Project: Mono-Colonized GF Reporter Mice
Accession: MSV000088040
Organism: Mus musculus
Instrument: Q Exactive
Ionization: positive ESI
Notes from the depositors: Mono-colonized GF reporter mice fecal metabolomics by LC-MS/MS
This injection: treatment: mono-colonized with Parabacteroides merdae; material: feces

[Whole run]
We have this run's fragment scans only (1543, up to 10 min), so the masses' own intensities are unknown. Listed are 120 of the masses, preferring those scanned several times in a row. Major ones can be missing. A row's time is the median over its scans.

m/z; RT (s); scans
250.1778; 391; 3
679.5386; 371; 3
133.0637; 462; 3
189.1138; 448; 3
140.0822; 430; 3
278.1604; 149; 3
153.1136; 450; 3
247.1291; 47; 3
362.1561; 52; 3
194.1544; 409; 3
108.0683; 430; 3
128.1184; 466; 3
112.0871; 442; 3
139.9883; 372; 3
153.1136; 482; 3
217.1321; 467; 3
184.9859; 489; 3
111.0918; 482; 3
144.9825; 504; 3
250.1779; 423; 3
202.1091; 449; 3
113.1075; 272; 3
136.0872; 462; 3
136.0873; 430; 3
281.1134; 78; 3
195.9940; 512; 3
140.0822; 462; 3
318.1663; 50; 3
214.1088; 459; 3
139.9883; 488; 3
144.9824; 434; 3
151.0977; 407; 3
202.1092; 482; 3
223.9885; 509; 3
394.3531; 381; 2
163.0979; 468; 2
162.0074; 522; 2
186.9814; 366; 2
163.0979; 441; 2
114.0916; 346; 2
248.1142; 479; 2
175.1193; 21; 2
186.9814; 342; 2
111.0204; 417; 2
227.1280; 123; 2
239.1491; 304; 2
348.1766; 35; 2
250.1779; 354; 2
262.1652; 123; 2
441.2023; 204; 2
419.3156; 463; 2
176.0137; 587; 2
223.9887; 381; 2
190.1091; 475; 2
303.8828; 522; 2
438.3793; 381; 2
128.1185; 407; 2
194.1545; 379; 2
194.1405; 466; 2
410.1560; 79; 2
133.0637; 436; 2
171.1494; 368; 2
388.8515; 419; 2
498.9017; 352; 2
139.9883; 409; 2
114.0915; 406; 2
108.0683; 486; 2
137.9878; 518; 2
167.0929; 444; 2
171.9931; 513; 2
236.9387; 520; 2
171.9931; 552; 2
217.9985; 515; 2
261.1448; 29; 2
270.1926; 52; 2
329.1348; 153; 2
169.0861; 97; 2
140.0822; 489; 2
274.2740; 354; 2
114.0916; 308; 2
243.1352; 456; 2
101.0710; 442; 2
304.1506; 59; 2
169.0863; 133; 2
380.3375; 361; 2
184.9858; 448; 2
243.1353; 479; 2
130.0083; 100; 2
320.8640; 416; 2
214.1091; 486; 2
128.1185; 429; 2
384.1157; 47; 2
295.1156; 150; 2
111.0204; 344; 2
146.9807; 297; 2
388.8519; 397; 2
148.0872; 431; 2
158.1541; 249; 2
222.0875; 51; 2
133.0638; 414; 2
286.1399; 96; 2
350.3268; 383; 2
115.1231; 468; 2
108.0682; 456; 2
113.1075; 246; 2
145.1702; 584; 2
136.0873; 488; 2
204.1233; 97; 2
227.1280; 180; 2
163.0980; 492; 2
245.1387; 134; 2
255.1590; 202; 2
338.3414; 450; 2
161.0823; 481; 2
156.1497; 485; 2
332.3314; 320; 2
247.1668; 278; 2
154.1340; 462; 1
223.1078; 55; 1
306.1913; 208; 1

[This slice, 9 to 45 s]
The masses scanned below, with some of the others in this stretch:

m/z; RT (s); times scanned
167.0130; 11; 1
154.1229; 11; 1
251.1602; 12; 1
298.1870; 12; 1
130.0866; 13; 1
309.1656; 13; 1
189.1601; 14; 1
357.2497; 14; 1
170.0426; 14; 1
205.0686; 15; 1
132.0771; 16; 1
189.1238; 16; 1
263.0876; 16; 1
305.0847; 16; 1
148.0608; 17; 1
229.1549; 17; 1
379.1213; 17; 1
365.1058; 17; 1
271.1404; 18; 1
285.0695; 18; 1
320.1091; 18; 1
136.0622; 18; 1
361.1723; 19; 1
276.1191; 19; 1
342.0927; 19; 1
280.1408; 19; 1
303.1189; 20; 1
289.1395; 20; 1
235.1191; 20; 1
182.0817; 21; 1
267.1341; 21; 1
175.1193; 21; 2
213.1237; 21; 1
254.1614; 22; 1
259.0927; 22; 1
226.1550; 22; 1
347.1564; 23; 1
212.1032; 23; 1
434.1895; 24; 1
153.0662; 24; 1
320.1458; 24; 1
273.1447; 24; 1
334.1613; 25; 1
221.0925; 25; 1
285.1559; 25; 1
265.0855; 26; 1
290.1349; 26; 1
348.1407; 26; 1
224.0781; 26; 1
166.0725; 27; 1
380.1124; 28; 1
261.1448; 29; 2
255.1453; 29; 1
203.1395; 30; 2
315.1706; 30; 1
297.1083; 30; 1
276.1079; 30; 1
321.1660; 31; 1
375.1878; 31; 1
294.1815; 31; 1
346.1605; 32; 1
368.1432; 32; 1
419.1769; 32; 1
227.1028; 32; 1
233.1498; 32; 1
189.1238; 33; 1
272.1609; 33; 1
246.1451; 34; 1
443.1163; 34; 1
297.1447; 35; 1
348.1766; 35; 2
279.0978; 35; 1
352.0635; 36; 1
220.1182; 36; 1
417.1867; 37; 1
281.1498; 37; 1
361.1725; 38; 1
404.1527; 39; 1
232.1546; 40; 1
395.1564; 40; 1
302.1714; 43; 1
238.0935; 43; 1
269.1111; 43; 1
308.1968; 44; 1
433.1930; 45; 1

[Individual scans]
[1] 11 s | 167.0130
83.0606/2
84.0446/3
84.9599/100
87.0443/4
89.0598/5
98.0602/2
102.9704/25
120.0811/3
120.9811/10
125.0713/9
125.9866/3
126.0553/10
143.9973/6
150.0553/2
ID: Probably not a sample metabolite as such: calcium adduct ion, CaC5H7N2O2+.

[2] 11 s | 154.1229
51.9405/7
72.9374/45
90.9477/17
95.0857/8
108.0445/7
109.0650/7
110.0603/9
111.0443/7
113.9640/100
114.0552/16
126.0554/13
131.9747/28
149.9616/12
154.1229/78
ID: Tentative composition C9H16NO+. A better scan would help confirm this. Some main peaks are unassigned, so the spectrum may be mixed.

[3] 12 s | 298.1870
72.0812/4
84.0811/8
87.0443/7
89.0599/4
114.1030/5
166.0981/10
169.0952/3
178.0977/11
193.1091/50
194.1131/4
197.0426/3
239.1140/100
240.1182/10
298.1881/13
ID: Tentative composition C13H24N5O3+. Class: Carboxylic acids and derivatives.
Annotated peaks: 298.1881 C13H24N5O3+ (precursor); 239.1140 C10H15N4O3+; 193.1091 C9H13N4O+; 178.0977 C9H12N3O+; 166.0981 C8H12N3O+; 114.1030 C5H12N3+; 87.0443 C4H7O2+; 84.0811 C5H10N+
Candidates for C13H24N5O3 [M]+, with the chance of each: Diphthamide, C[N+](C)(C)C(CCc1nc(CC(N)C(=O)O)c[nH]1)C(N)=O (0.26); not listed (0.74)

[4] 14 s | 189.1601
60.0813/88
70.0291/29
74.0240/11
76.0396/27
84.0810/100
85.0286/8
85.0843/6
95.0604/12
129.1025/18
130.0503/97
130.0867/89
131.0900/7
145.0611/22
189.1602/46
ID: The ion is C9H21N2O2+.
Annotated peaks: 189.1602 C9H21N2O2+ (precursor); 130.0867 C6H12NO2+; 129.1025 C6H13N2O+; 95.0604 C5H7N2+; 85.0286 C4H5O2+; 84.0810 C5H10N+; 76.0396 C2H6NO2+; 74.0240 C2H4NO2+; 70.0291 C3H4NO+; 60.0813 C3H10N+

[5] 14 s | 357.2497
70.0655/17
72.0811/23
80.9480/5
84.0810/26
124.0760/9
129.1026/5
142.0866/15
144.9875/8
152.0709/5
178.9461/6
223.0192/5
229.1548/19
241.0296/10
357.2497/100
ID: Tentative composition C17H33N4O4+. A better scan would help confirm this.
Annotated peaks: 357.2497 C17H33N4O4+ (precursor); 229.1548 C11H21N2O3+; 152.0709 C8H10NO2+; 142.0866 C7H12NO2+; 129.1026 C6H13N2O+; 124.0760 C7H10NO+; 84.0810 C5H10N+; 72.0811 C4H10N+; 70.0655 C4H8N+

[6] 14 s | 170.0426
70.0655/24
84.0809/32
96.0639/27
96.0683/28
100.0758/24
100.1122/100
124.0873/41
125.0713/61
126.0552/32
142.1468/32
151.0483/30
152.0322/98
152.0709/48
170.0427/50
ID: Tentative composition C5H9NNaO4+. A better scan would help confirm this. Some main peaks are unassigned, so the spectrum may be mixed.

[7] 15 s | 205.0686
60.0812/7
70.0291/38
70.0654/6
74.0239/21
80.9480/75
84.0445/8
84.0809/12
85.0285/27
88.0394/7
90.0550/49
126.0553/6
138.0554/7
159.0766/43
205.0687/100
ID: Low-mass fragments fit 159.0766 C6H11N2O3+, 138.0554 C7H8NO2+, 126.0553 C6H8NO2+, 88.0394 C3H6NO2+, 84.0809 C5H10N+, 84.0445 C4H6NO+, 74.0239 C2H4NO2+, 70.0654 C4H8N+, 70.0291 C3H4NO+. Often a marker: 84.0809 (lysine or pipecolate immonium); isomers are possible. Formula: undetermined. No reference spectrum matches.

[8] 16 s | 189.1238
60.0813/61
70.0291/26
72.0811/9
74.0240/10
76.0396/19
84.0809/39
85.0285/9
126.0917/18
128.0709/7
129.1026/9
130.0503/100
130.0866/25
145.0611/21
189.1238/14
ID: Ion C8H17N2O3+, likely [M+H]+ of C8H16N2O3; structure open.
Annotated peaks: 189.1238 C8H17N2O3+ (precursor); 145.0611 C5H9N2O3+; 130.0866 C6H12NO2+; 130.0503 C5H8NO3+; 129.1026 C6H13N2O+; 128.0709 C6H10NO2+; 126.0917 C7H12NO+; 85.0285 C4H5O2+; 84.0809 C5H10N+; 76.0396 C2H6NO2+; 74.0240 C2H4NO2+; 72.0811 C4H10N+; 70.0291 C3H4NO+; 60.0813 C3H10N+
Candidates for C8H16N2O3 [M+H]+, with the chance of each: N-alpha-acetyllysine, CC(=O)NC(CCCCN)C(=O)O (0.09); CC(C)NC(=O)CCC(N)C(=O)O (0.03); not listed (0.88)

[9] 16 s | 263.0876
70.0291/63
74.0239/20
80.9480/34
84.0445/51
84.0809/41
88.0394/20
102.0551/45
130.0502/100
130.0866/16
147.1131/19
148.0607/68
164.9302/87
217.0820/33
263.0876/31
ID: Ion C9H15N2O7+, likely [M+H]+ of C9H14N2O7; structure open.
Annotated peaks: 263.0876 C9H15N2O7+ (precursor); 217.0820 C8H13N2O5+; 148.0607 C5H10NO4+; 147.1131 C6H15N2O2+; 130.0866 C6H12NO2+; 130.0502 C5H8NO3+; 102.0551 C4H8NO2+; 88.0394 C3H6NO2+; 84.0809 C5H10N+; 84.0445 C4H6NO+; 74.0239 C2H4NO2+; 70.0291 C3H4NO+
Candidates for C9H14N2O7 [M+H]+, with the chance of each: beta-Asp-Glu, NC(CC(=O)NC(CCC(=O)O)C(=O)O)C(=O)O (0.20); Asp-Glu, NC(CC(=O)O)C(=O)NC(CCC(=O)O)C(=O)O (0.11); Glutamylaspartate, NC(CCC(=O)NC(CC(=O)O)C(=O)O)C(=O)O (0.04); not listed (0.65)

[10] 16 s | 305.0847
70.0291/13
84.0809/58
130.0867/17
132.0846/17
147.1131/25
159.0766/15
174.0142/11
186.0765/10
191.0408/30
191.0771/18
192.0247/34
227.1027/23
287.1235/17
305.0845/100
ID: Low-mass fragments fit 159.0766 C6H11N2O3+, 130.0867 C6H12NO2+, 84.0809 C5H10N+, 70.0291 C3H4NO+. Often a marker: 84.0809 (lysine or pipecolate immonium); isomers are possible. Formula: undetermined. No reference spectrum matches.

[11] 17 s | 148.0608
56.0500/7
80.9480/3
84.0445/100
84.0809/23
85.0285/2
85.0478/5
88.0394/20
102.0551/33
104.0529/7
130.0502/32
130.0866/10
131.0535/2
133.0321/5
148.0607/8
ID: Best structure, with high confidence: glutamic acid, NC(CCC(=O)O)C(=O)O (C5H9NO4, [M+H]+). Class: Carboxylic acids and derivatives.
Annotated peaks: 148.0607 C5H10NO4+ (precursor); 130.0502 C5H8NO3+; 102.0551 C4H8NO2+; 88.0394 C3H6NO2+; 84.0445 C4H6NO+; 56.0500 C3H6N+
Candidates for C5H9NO4 [M+H]+, with the chance of each: glutamic acid, NC(CCC(=O)O)C(=O)O (0.99); not listed (0.01)

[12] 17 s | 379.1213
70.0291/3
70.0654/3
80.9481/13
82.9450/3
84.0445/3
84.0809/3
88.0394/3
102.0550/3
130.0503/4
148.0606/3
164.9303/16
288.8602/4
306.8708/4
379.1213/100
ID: Low-mass fragments fit 130.0503 C5H8NO3+, 102.0550 C4H8NO2+, 88.0394 C3H6NO2+, 84.0809 C5H10N+, 84.0445 C4H6NO+, 70.0654 C4H8N+, 70.0291 C3H4NO+. Often a marker: 84.0809 (lysine or pipecolate immonium), 84.0445 (glutamate or glutamine fragment), 70.0654 (proline immonium); isomers are possible. Formula: undetermined. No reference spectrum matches.

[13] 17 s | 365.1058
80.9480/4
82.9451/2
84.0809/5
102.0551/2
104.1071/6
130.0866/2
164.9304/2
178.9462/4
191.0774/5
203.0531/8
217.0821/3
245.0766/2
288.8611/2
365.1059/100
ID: Losses from the precursor: C6H10O5 to 203.0531. Low-mass fragments fit 130.0866 C6H12NO2+, 104.1071 C5H14NO+, 102.0551 C4H8NO2+, 84.0809 C5H10N+. Often a marker: 104.1071 (choline), 84.0809 (lysine or pipecolate immonium); isomers are possible. Formula: undetermined. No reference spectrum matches.

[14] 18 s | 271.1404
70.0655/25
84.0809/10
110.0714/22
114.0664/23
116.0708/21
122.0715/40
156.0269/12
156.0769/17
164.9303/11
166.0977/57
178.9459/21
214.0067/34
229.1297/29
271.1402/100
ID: [M+H]+ of C11H18N4O4; best candidate, uncertain: CC(=O)NC(CCCNc1nc(O)c(C)[nH]1)C(=O)O. Class: Carboxylic acids and derivatives.
Annotated peaks: 271.1402 C11H19N4O4+ (precursor); 229.1297 C9H17N4O3+; 166.0977 C8H12N3O+; 156.0769 C6H10N3O2+; 122.0715 C6H8N3+; 116.0708 C5H10NO2+; 114.0664 C4H8N3O+; 110.0714 C5H8N3+; 84.0809 C5H10N+; 70.0655 C4H8N+
Candidates for C11H18N4O4 [M+H]+, with the chance of each: CC(=O)NC(CCCNc1nc(O)c(C)[nH]1)C(=O)O (0.56); not listed (0.44)

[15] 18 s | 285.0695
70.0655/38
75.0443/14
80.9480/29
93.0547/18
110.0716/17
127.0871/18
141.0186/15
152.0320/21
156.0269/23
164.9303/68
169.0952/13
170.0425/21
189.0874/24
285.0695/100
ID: Appears at about the same time as scan 9, and together they fit one molecule, C9H14N2O7, as [M+H]+ there and [M+Na]+ here. The ion is then C9H14N2NaO7+.
Annotated peaks: 285.0695 C9H14N2NaO7+ (precursor); 189.0874 C7H13N2O4+; 170.0425 C5H9NNaO4+; 169.0952 C6H14N2NaO2+; 156.0269 C4H7NNaO4+; 152.0320 C5H7NNaO3+; 141.0186 C6H5O4+; 127.0871 C6H11N2O+; 93.0547 C3H9O3+; 75.0443 C3H7O2+; 70.0655 C4H8N+

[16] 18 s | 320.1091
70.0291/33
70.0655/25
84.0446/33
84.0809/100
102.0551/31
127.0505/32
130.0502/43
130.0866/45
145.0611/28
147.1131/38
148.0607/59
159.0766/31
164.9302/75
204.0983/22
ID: [M+H]+ of C11H17N3O8; a weak lead is Asp-Gly-Glu, NC(CC(=O)O)C(=O)NCC(=O)NC(CCC(=O)O)C(=O)O or something close to it.
Annotated peaks: 204.0983 C7H14N3O4+; 159.0766 C6H11N2O3+; 148.0607 C5H10NO4+; 147.1131 C6H15N2O2+; 145.0611 C5H9N2O3+; 130.0866 C6H12NO2+; 130.0502 C5H8NO3+; 127.0505 C5H7N2O2+; 102.0551 C4H8NO2+; 84.0809 C5H10N+; 84.0446 C4H6NO+; 70.0655 C4H8N+; 70.0291 C3H4NO+

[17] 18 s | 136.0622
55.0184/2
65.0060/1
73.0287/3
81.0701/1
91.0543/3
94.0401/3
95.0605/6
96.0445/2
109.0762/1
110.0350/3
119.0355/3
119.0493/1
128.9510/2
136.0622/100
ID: Tentative composition C5H6N5+.

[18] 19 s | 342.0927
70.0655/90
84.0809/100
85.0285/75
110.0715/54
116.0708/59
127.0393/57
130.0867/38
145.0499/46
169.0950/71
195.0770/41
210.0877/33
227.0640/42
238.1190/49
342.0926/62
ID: Ion C11H17N3NaO8+, likely [M+Na]+ of C11H17N3O8; structure open. Another ion of the same compound would help confirm this.
Annotated peaks: 342.0926 C11H17N3NaO8+ (precursor); 227.0640 C7H12N2NaO5+; 210.0877 C9H12N3O3+; 195.0770 C9H11N2O3+; 169.0950 C6H14N2NaO2+; 145.0499 C6H9O4+; 130.0867 C6H12NO2+; 127.0393 C6H7O3+; 116.0708 C5H10NO2+; 110.0715 C5H8N3+; 85.0285 C4H5O2+; 84.0809 C5H10N+; 70.0655 C4H8N+

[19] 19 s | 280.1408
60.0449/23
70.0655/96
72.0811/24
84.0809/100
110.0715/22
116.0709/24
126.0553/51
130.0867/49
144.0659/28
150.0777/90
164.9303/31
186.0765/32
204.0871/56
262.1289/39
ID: Ion C11H22NO7+, likely [M+H]+ of C11H21NO7; structure open.
Annotated peaks: 262.1289 C11H20NO6+; 204.0871 C8H14NO5+; 186.0765 C8H12NO4+; 144.0659 C6H10NO3+; 130.0867 C6H12NO2+; 126.0553 C6H8NO2+; 116.0709 C5H10NO2+; 84.0809 C5H10N+; 72.0811 C4H10N+; 70.0655 C4H8N+; 60.0449 C2H6NO+

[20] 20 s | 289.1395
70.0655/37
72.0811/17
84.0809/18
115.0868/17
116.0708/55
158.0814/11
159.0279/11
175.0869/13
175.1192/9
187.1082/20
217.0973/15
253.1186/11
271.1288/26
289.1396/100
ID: Ion C12H21N2O6+, likely [M+H]+ of C12H20N2O6; structure open. A better scan would help confirm this.
Annotated peaks: 289.1396 C12H21N2O6+ (precursor); 271.1288 C12H19N2O5+; 253.1186 C12H17N2O4+; 217.0973 C12H13N2O2+; 187.1082 C8H15N2O3+; 175.0869 C10H11N2O+; 158.0814 C7H12NO3+; 116.0708 C5H10NO2+; 115.0868 C5H11N2O+; 84.0809 C5H10N+; 72.0811 C4H10N+; 70.0655 C4H8N+
Candidates for C12H20N2O6 [M+H]+, with the chance of each: 4-[6-(2,3,4-trihydroxybutyl)pyrazin-2-yl]butane-1,2,3-triol, OCC(O)C(O)Cc1cncc(CC(O)C(O)CO)n1 (0.08); 4-[5-(2,3,4-trihydroxybutyl)pyrazin-2-yl]butane-1,2,3-triol, OCC(O)C(O)Cc1cnc(CC(O)C(O)CO)cn1 (in silico) (0.06); 1-[5-(3,4-dihydroxybutyl)pyrazin-2-yl]butane-1,2,3,4-tetrol, OCC(O)CCc1cnc(C(O)C(O)C(O)CO)cn1 (0.04); not listed (0.82)

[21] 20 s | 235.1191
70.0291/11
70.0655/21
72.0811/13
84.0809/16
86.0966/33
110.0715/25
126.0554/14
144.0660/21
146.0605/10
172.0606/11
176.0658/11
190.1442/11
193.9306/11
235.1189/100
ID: Ion C11H15N4O2+, likely [M+H]+ of C11H14N4O2; structure open.
Annotated peaks: 235.1189 C11H15N4O2+ (precursor); 146.0605 C9H8NO+; 126.0554 C6H8NO2+; 110.0715 C5H8N3+; 86.0966 C5H12N+; 84.0809 C5H10N+; 72.0811 C4H10N+; 70.0655 C4H8N+; 70.0291 C3H4NO+
Candidates, with the chance of each: Cyclo(his-pro), O=C1C(Cc2cnc[nH]2)N=C(O)C2CCCN12 as [M+H]+ (0.48); Pro-His, O=C(O)C(Cc1cnc[nH]1)NC(=O)C1CCCN1 as [M+H-H2O]+ (0.20); not listed (0.32)

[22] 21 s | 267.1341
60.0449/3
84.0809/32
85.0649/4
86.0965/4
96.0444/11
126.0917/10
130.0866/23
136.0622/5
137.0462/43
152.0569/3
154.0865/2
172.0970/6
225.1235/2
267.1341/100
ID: The ion is C13H19N2O4+. Class: Carboxylic acids and derivatives. A better scan would help confirm this.
Annotated peaks: 267.1341 C13H19N2O4+ (precursor); 225.1235 C11H17N2O3+; 172.0970 C8H14NO3+; 154.0865 C8H12NO2+; 130.0866 C6H12NO2+; 126.0917 C7H12NO+; 96.0444 C5H6NO+; 86.0965 C5H12N+; 85.0649 C5H9O+; 84.0809 C5H10N+; 60.0449 C2H6NO+
Candidates for C13H18N2O4 [M+H]+, with the chance of each: CC(=O)NC(CCCCn1ccc(=O)cc1)C(=O)O (in silico) (0.10); CC(=O)NC(CCCC[n+]1cccc(O)c1)C(=O)[O-] (in silico) (0.03); not listed (0.87)

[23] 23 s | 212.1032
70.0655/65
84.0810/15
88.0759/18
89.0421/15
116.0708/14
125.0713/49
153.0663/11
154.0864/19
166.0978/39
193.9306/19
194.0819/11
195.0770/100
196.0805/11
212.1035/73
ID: The ion is C9H14N3O3+.
Annotated peaks: 212.1035 C9H14N3O3+ (precursor); 195.0770 C9H11N2O3+; 166.0978 C8H12N3O+; 154.0864 C8H12NO2+; 153.0663 C7H9N2O2+; 125.0713 C6H9N2O+; 116.0708 C5H10NO2+; 88.0759 C4H10NO+; 84.0810 C5H10N+; 70.0655 C4H8N+

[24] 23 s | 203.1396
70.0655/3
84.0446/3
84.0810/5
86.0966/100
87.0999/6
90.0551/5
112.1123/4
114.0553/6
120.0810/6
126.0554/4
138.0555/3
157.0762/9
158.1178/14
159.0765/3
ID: Ion C9H19N2O3+, likely [M+H]+ of C9H18N2O3; structure open. Class: Carboxylic acids and derivatives.
Annotated peaks: 158.1178 C8H16NO2+; 120.0810 C8H10N+; 114.0553 C5H8NO2+; 112.1123 C7H14N+; 90.0551 C3H8NO2+; 86.0966 C5H12N+; 84.0810 C5H10N+
Candidates for C9H18N2O3 [M+H]+, with the chance of each: Leu-ala, CC(C)CC(N)C(=O)NC(C)C(=O)O (0.22); H-ile-ala-oh, CCC(C)C(N)C(=O)NC(C)C(=O)O (0.06); not listed (0.72)

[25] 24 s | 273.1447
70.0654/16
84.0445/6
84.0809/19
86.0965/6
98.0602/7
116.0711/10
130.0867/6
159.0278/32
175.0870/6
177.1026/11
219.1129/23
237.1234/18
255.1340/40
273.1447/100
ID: Ion C12H21N2O5+, likely [M+H]+ of C12H20N2O5; structure open.
Annotated peaks: 273.1447 C12H21N2O5+ (precursor); 255.1340 C12H19N2O4+; 237.1234 C12H17N2O3+; 219.1129 C12H15N2O2+; 177.1026 C10H13N2O+; 175.0870 C10H11N2O+; 130.0867 C6H12NO2+; 116.0711 C5H10NO2+; 98.0602 C5H8NO+; 86.0965 C5H12N+; 84.0809 C5H10N+; 84.0445 C4H6NO+; 70.0654 C4H8N+
Candidates for C12H20N2O5 [M+H]+, with the chance of each: 4-[5-(3,4-dihydroxybutyl)pyrazin-2-yl]butane-1,2,3-triol, OCC(O)CCc1cnc(CC(O)C(O)CO)cn1 (0.06); 1-[6-(4-hydroxybutyl)pyrazin-2-yl]butane-1,2,3,4-tetrol, OCCCCc1cncc(C(O)C(O)C(O)CO)n1 (0.05); not listed (0.89)

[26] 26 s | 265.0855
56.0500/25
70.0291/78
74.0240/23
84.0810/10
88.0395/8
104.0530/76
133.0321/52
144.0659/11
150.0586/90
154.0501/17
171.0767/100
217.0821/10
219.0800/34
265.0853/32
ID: The ion is C9H17N2O5S+.
Annotated peaks: 265.0853 C9H17N2O5S+ (precursor); 219.0800 C8H15N2O3S+; 217.0821 C8H13N2O5+; 171.0767 C7H11N2O3+; 154.0501 C7H8NO3+; 150.0586 C5H12NO2S+; 144.0659 C6H10NO3+; 133.0321 C5H9O2S+; 104.0530 C4H10NS+; 88.0395 C3H6NO2+; 84.0810 C5H10N+; 74.0240 C2H4NO2+; 70.0291 C3H4NO+; 56.0500 C3H6N+

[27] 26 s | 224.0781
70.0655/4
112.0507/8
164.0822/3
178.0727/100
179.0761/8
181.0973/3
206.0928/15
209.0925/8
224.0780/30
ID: The ion is C8H10N5O3+.
Annotated peaks: 224.0780 C8H10N5O3+ (precursor); 178.0727 C7H8N5O+; 112.0507 C4H6N3O+; 70.0655 C4H8N+

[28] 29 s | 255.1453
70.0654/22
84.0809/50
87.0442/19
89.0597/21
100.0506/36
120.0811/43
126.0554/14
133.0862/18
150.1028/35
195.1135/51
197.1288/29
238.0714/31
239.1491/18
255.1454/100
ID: Ion C11H19N4O3+, likely [M+H]+ of C11H18N4O3; structure open. Class: Carboxylic acids and derivatives.
Annotated peaks: 255.1454 C11H19N4O3+ (precursor); 197.1288 C10H17N2O2+; 195.1135 C10H15N2O2+; 150.1028 C8H12N3+; 126.0554 C6H8NO2+; 120.0811 C8H10N+; 100.0506 C3H6N3O+; 87.0442 C4H7O2+; 84.0809 C5H10N+; 70.0654 C4H8N+
Candidates for C11H18N4O3 [M+H]+, with the chance of each: CC(=O)NC(CCCNc1ncc(C)[nH]1)C(=O)O (in silico) (0.11); not listed (0.89)

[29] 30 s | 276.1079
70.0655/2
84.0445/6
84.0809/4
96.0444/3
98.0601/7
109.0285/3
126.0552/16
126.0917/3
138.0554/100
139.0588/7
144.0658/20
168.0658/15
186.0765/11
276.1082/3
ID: Likely N-Acetylmuramic Acid, CC(=O)NC1C(O)OC(CO)C(O)C1OC(C)C(=O)O (C11H19NO8, [M+H-H2O]+). Class: Organooxygen compounds.
Annotated peaks: 276.1082 C11H18NO7+ (precursor); 186.0765 C8H12NO4+; 168.0658 C8H10NO3+; 144.0658 C6H10NO3+; 138.0554 C7H8NO2+; 126.0552 C6H8NO2+; 98.0601 C5H8NO+; 84.0809 C5H10N+; 84.0445 C4H6NO+
Candidates, with the chance of each: N-Acetylmuramic Acid, CC(=O)NC1C(O)OC(CO)C(O)C1OC(C)C(=O)O as [M+H-H2O]+ (0.76); CC(O)=NC1C2OCC(O2)C(O)C1OC(C)C(=O)O as [M+H]+ (0.13); not listed (0.11)

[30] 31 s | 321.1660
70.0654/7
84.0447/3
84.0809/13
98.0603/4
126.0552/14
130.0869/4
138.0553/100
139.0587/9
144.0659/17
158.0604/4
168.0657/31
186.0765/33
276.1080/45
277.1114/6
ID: The ion is C13H25N2O7+. Class: Organooxygen compounds.
Annotated peaks: 276.1080 C11H18NO7+; 186.0765 C8H12NO4+; 168.0657 C8H10NO3+; 158.0604 C10H8NO+; 144.0659 C6H10NO3+; 138.0553 C7H8NO2+; 130.0869 C6H12NO2+; 126.0552 C6H8NO2+; 98.0603 C5H8NO+; 84.0809 C5H10N+; 70.0654 C4H8N+

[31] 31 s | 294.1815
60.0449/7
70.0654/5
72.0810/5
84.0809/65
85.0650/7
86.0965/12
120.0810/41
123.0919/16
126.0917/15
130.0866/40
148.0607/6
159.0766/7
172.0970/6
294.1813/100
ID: Tentative composition C15H24N3O3+. Class: Carboxylic acids and derivatives.
Annotated peaks: 294.1813 C15H24N3O3+ (precursor); 172.0970 C8H14NO3+; 159.0766 C6H11N2O3+; 130.0866 C6H12NO2+; 126.0917 C7H12NO+; 123.0919 C7H11N2+; 120.0810 C8H10N+; 86.0965 C5H12N+; 85.0650 C5H9O+; 84.0809 C5H10N+; 72.0810 C4H10N+; 70.0654 C4H8N+; 60.0449 C2H6NO+
Candidates for C15H23N3O3 [M+H]+, with the chance of each: phenylalanyllysine, NCCCCC(NC(=O)C(N)Cc1ccccc1)C(=O)O (0.41); not listed (0.59)

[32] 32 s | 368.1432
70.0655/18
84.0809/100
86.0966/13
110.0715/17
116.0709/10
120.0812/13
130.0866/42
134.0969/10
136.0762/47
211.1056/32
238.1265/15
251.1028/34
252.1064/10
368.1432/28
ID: Ion C14H23N3NaO7+, likely [M+Na]+ of C14H23N3O7; structure open. Another ion of the same compound would help confirm this.
Annotated peaks: 368.1432 C14H23N3NaO7+ (precursor); 251.1028 C12H15N2O4+; 211.1056 C8H16N2NaO3+; 136.0762 C8H10NO+; 134.0969 C9H12N+; 130.0866 C6H12NO2+; 120.0812 C8H10N+; 116.0709 C5H10NO2+; 110.0715 C5H8N3+; 86.0966 C5H12N+; 84.0809 C5H10N+; 70.0655 C4H8N+

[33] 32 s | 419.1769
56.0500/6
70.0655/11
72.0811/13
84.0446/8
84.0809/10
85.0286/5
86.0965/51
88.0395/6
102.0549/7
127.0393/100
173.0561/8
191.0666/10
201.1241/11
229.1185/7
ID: Tentative composition C16H27N4O9+.
Annotated peaks: 229.1185 C10H17N2O4+; 201.1241 C9H17N2O3+; 191.0666 C6H11N2O5+; 173.0561 C6H9N2O4+; 127.0393 C6H7O3+; 102.0549 C4H8NO2+; 88.0395 C3H6NO2+; 86.0965 C5H12N+; 85.0286 C4H5O2+; 84.0809 C5H10N+; 84.0446 C4H6NO+; 72.0811 C4H10N+; 70.0655 C4H8N+; 56.0500 C3H6N+

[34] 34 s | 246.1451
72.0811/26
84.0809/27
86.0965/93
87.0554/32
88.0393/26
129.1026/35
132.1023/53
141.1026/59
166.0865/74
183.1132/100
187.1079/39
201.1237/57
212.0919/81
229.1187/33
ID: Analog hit: aspartylleucine | CC(C)CC(NC(=O)C(N)CC(=O)O)C(=O)O | [M+H]+ | delta -0.9840 | +HN -O. That gives C10H19N3O4 ([M+H]+). The formula is firmer than the structure.
Annotated peaks: 229.1187 C10H17N2O4+; 201.1237 C9H17N2O3+; 187.1079 C8H15N2O3+; 183.1132 C9H15N2O2+; 166.0865 C9H12NO2+; 141.1026 C7H13N2O+; 132.1023 C6H14NO2+; 129.1026 C6H13N2O+; 88.0393 C3H6NO2+; 87.0554 C3H7N2O+; 86.0965 C5H12N+; 84.0809 C5H10N+; 72.0811 C4H10N+

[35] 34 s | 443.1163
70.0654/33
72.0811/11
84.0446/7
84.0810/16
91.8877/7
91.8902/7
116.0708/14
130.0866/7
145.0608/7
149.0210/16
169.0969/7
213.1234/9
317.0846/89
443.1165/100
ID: Low-mass fragments fit 145.0608 C5H9N2O3+, 130.0866 C6H12NO2+, 116.0708 C5H10NO2+, 84.0810 C5H10N+, 84.0446 C4H6NO+, 72.0811 C4H10N+, 70.0654 C4H8N+. Often a marker: 84.0810 (lysine or pipecolate immonium), 70.0654 (proline immonium); isomers are possible. Formula: undetermined. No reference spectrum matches.

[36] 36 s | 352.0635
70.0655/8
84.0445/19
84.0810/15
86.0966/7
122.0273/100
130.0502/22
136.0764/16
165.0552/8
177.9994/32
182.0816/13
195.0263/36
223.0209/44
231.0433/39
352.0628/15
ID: Losses from the precursor: C5H7NO3 to 223.0209. Low-mass fragments fit 136.0764 C8H10NO+, 130.0502 C5H8NO3+, 86.0966 C5H12N+, 84.0810 C5H10N+, 84.0445 C4H6NO+, 70.0655 C4H8N+. Often a marker: 136.0764 (tyrosine immonium), 84.0810 (lysine or pipecolate immonium), 84.0445 (glutamate or glutamine fragment); isomers are possible. Ranked ion formulas (unconfirmed): C11H18N3O6S2+, score 0.30. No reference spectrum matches.

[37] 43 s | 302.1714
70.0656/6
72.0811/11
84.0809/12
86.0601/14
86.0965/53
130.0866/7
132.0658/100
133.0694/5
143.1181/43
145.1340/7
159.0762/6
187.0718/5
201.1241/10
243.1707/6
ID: Ion C13H24N3O5+, likely [M+H]+ of C13H23N3O5; structure open. Class: Carboxylic acids and derivatives.
Annotated peaks: 243.1707 C12H23N2O3+; 201.1241 C9H17N2O3+; 187.0718 C7H11N2O4+; 159.0762 C6H11N2O3+; 145.1340 C7H17N2O+; 143.1181 C7H15N2O+; 132.0658 C5H10NO3+; 130.0866 C6H12NO2+; 86.0965 C5H12N+; 86.0601 C4H8NO+; 84.0809 C5H10N+; 72.0811 C4H10N+; 70.0656 C4H8N+
Candidates for C13H23N3O5 [M+H]+, with the chance of each: CC(C)CC(NC(=O)CN)C(=O)N1CC(O)CC1C(=O)O (0.27); CCC(C)C(NC(=O)CN)C(=O)N1CC(O)CC1C(=O)O (in silico) (0.06); not listed (0.67)

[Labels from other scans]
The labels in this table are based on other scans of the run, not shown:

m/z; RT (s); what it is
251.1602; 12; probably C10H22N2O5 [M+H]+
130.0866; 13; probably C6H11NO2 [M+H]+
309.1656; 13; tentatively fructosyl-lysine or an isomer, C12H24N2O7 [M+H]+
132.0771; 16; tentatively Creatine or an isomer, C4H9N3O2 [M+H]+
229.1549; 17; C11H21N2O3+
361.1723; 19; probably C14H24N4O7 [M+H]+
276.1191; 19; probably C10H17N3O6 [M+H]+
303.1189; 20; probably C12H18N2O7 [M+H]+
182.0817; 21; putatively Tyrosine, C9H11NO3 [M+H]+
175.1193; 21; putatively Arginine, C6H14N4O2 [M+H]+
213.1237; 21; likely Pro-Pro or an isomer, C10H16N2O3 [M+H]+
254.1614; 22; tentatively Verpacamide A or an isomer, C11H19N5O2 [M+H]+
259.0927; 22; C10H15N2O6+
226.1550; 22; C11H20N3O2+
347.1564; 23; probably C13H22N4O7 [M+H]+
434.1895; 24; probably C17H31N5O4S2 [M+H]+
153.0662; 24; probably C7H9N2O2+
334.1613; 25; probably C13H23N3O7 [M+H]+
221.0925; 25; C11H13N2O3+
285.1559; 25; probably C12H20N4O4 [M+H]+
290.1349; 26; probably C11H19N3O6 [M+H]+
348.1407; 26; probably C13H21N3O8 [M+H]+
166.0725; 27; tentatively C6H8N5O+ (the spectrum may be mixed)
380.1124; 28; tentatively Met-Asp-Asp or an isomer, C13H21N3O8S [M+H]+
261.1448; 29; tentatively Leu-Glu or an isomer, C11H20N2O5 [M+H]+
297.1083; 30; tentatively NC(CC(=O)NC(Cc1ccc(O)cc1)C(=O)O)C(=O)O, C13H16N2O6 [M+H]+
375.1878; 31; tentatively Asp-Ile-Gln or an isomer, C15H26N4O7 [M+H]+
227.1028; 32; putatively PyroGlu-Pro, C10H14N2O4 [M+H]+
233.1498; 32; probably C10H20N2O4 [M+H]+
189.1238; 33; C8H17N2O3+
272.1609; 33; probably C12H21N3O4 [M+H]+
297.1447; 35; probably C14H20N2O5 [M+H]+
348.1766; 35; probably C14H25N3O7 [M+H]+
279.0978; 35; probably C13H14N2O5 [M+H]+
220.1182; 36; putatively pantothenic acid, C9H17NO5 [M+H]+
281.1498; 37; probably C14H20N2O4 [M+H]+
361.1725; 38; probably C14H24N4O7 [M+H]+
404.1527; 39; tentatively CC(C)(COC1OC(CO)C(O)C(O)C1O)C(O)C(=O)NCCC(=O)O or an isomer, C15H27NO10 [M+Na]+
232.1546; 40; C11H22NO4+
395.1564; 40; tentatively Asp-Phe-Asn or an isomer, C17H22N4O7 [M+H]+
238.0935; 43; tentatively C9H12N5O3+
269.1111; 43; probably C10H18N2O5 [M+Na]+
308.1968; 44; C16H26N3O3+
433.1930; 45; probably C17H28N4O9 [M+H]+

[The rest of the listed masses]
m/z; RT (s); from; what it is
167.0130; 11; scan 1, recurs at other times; probably a calcium adduct ion (perhaps background, or a peak's tail)
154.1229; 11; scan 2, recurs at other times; tentatively C9H16NO+ (the spectrum may be mixed) (perhaps background, or a peak's tail)
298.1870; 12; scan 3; tentatively C13H24N5O3+
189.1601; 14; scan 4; C9H21N2O2+
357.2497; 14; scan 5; tentatively C17H33N4O4+
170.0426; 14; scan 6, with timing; probably [M+Na]+ of the molecule that gives 148.0608 (glutamic acid)
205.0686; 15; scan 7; unknown
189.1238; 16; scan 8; probably C8H16N2O3 [M+H]+
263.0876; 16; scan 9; probably C9H14N2O7 [M+H]+
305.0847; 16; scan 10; unknown
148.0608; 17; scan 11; glutamic acid, C5H9NO4 [M+H]+
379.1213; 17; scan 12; unknown
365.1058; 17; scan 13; unknown
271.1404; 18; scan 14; tentatively CC(=O)NC(CCCNc1nc(O)c(C)[nH]1)C(=O)O, C11H18N4O4 [M+H]+
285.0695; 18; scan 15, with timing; probably [M+Na]+ of the molecule that gives 263.0876 (C9H14N2O7)
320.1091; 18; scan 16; tentatively Asp-Gly-Glu or an isomer, C11H17N3O8 [M+H]+
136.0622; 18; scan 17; tentatively C5H6N5+
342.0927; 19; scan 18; probably C11H17N3O8 [M+Na]+
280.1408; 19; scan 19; probably C11H21NO7 [M+H]+
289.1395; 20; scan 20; probably C12H20N2O6 [M+H]+
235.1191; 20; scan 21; probably C11H14N4O2 [M+H]+
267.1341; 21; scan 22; probably C13H19N2O4+
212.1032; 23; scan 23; C9H14N3O3+
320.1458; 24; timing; probably [M+NH4]+ of the molecule that gives 303.1189 (C12H18N2O7)
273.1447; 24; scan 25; probably C12H20N2O5 [M+H]+
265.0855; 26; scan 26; C9H17N2O5S+
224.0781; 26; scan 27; C8H10N5O3+
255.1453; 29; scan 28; probably C11H18N4O3 [M+H]+
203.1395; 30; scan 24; probably C9H18N2O3 [M+H]+
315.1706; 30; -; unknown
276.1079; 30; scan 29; likely N-Acetylmuramic Acid, C11H19NO8 [M+H-H2O]+
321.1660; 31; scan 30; C13H25N2O7+
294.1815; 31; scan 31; tentatively C15H24N3O3+
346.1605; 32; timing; probably [M+H]+ of the molecule that gives 368.1432 (C14H23N3O7)
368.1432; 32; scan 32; probably C14H23N3O7 [M+Na]+
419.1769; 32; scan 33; tentatively C16H27N4O9+
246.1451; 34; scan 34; probably C10H19N3O4 [M+H]+
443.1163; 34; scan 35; unknown
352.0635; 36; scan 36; unknown
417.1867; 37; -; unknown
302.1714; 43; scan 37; probably C13H23N3O5 [M+H]+

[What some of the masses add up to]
- At 16 s, 2 masses probably come from one molecule, C9H14N2O7: 263.0876 [M+H]+ and 285.0695 [M+Na]+.
- At 17 s, 2 masses probably come from one molecule, glutamic acid (C5H9NO4): 148.0608 [M+H]+ and 170.0426 [M+Na]+.
- At 20 s, 2 masses probably come from one molecule, C12H18N2O7: 303.1189 [M+H]+ and 320.1458 [M+NH4]+.
- At 32 s, 2 masses probably come from one molecule, C14H23N3O7: 368.1432 [M+Na]+ and 346.1605 [M+H]+.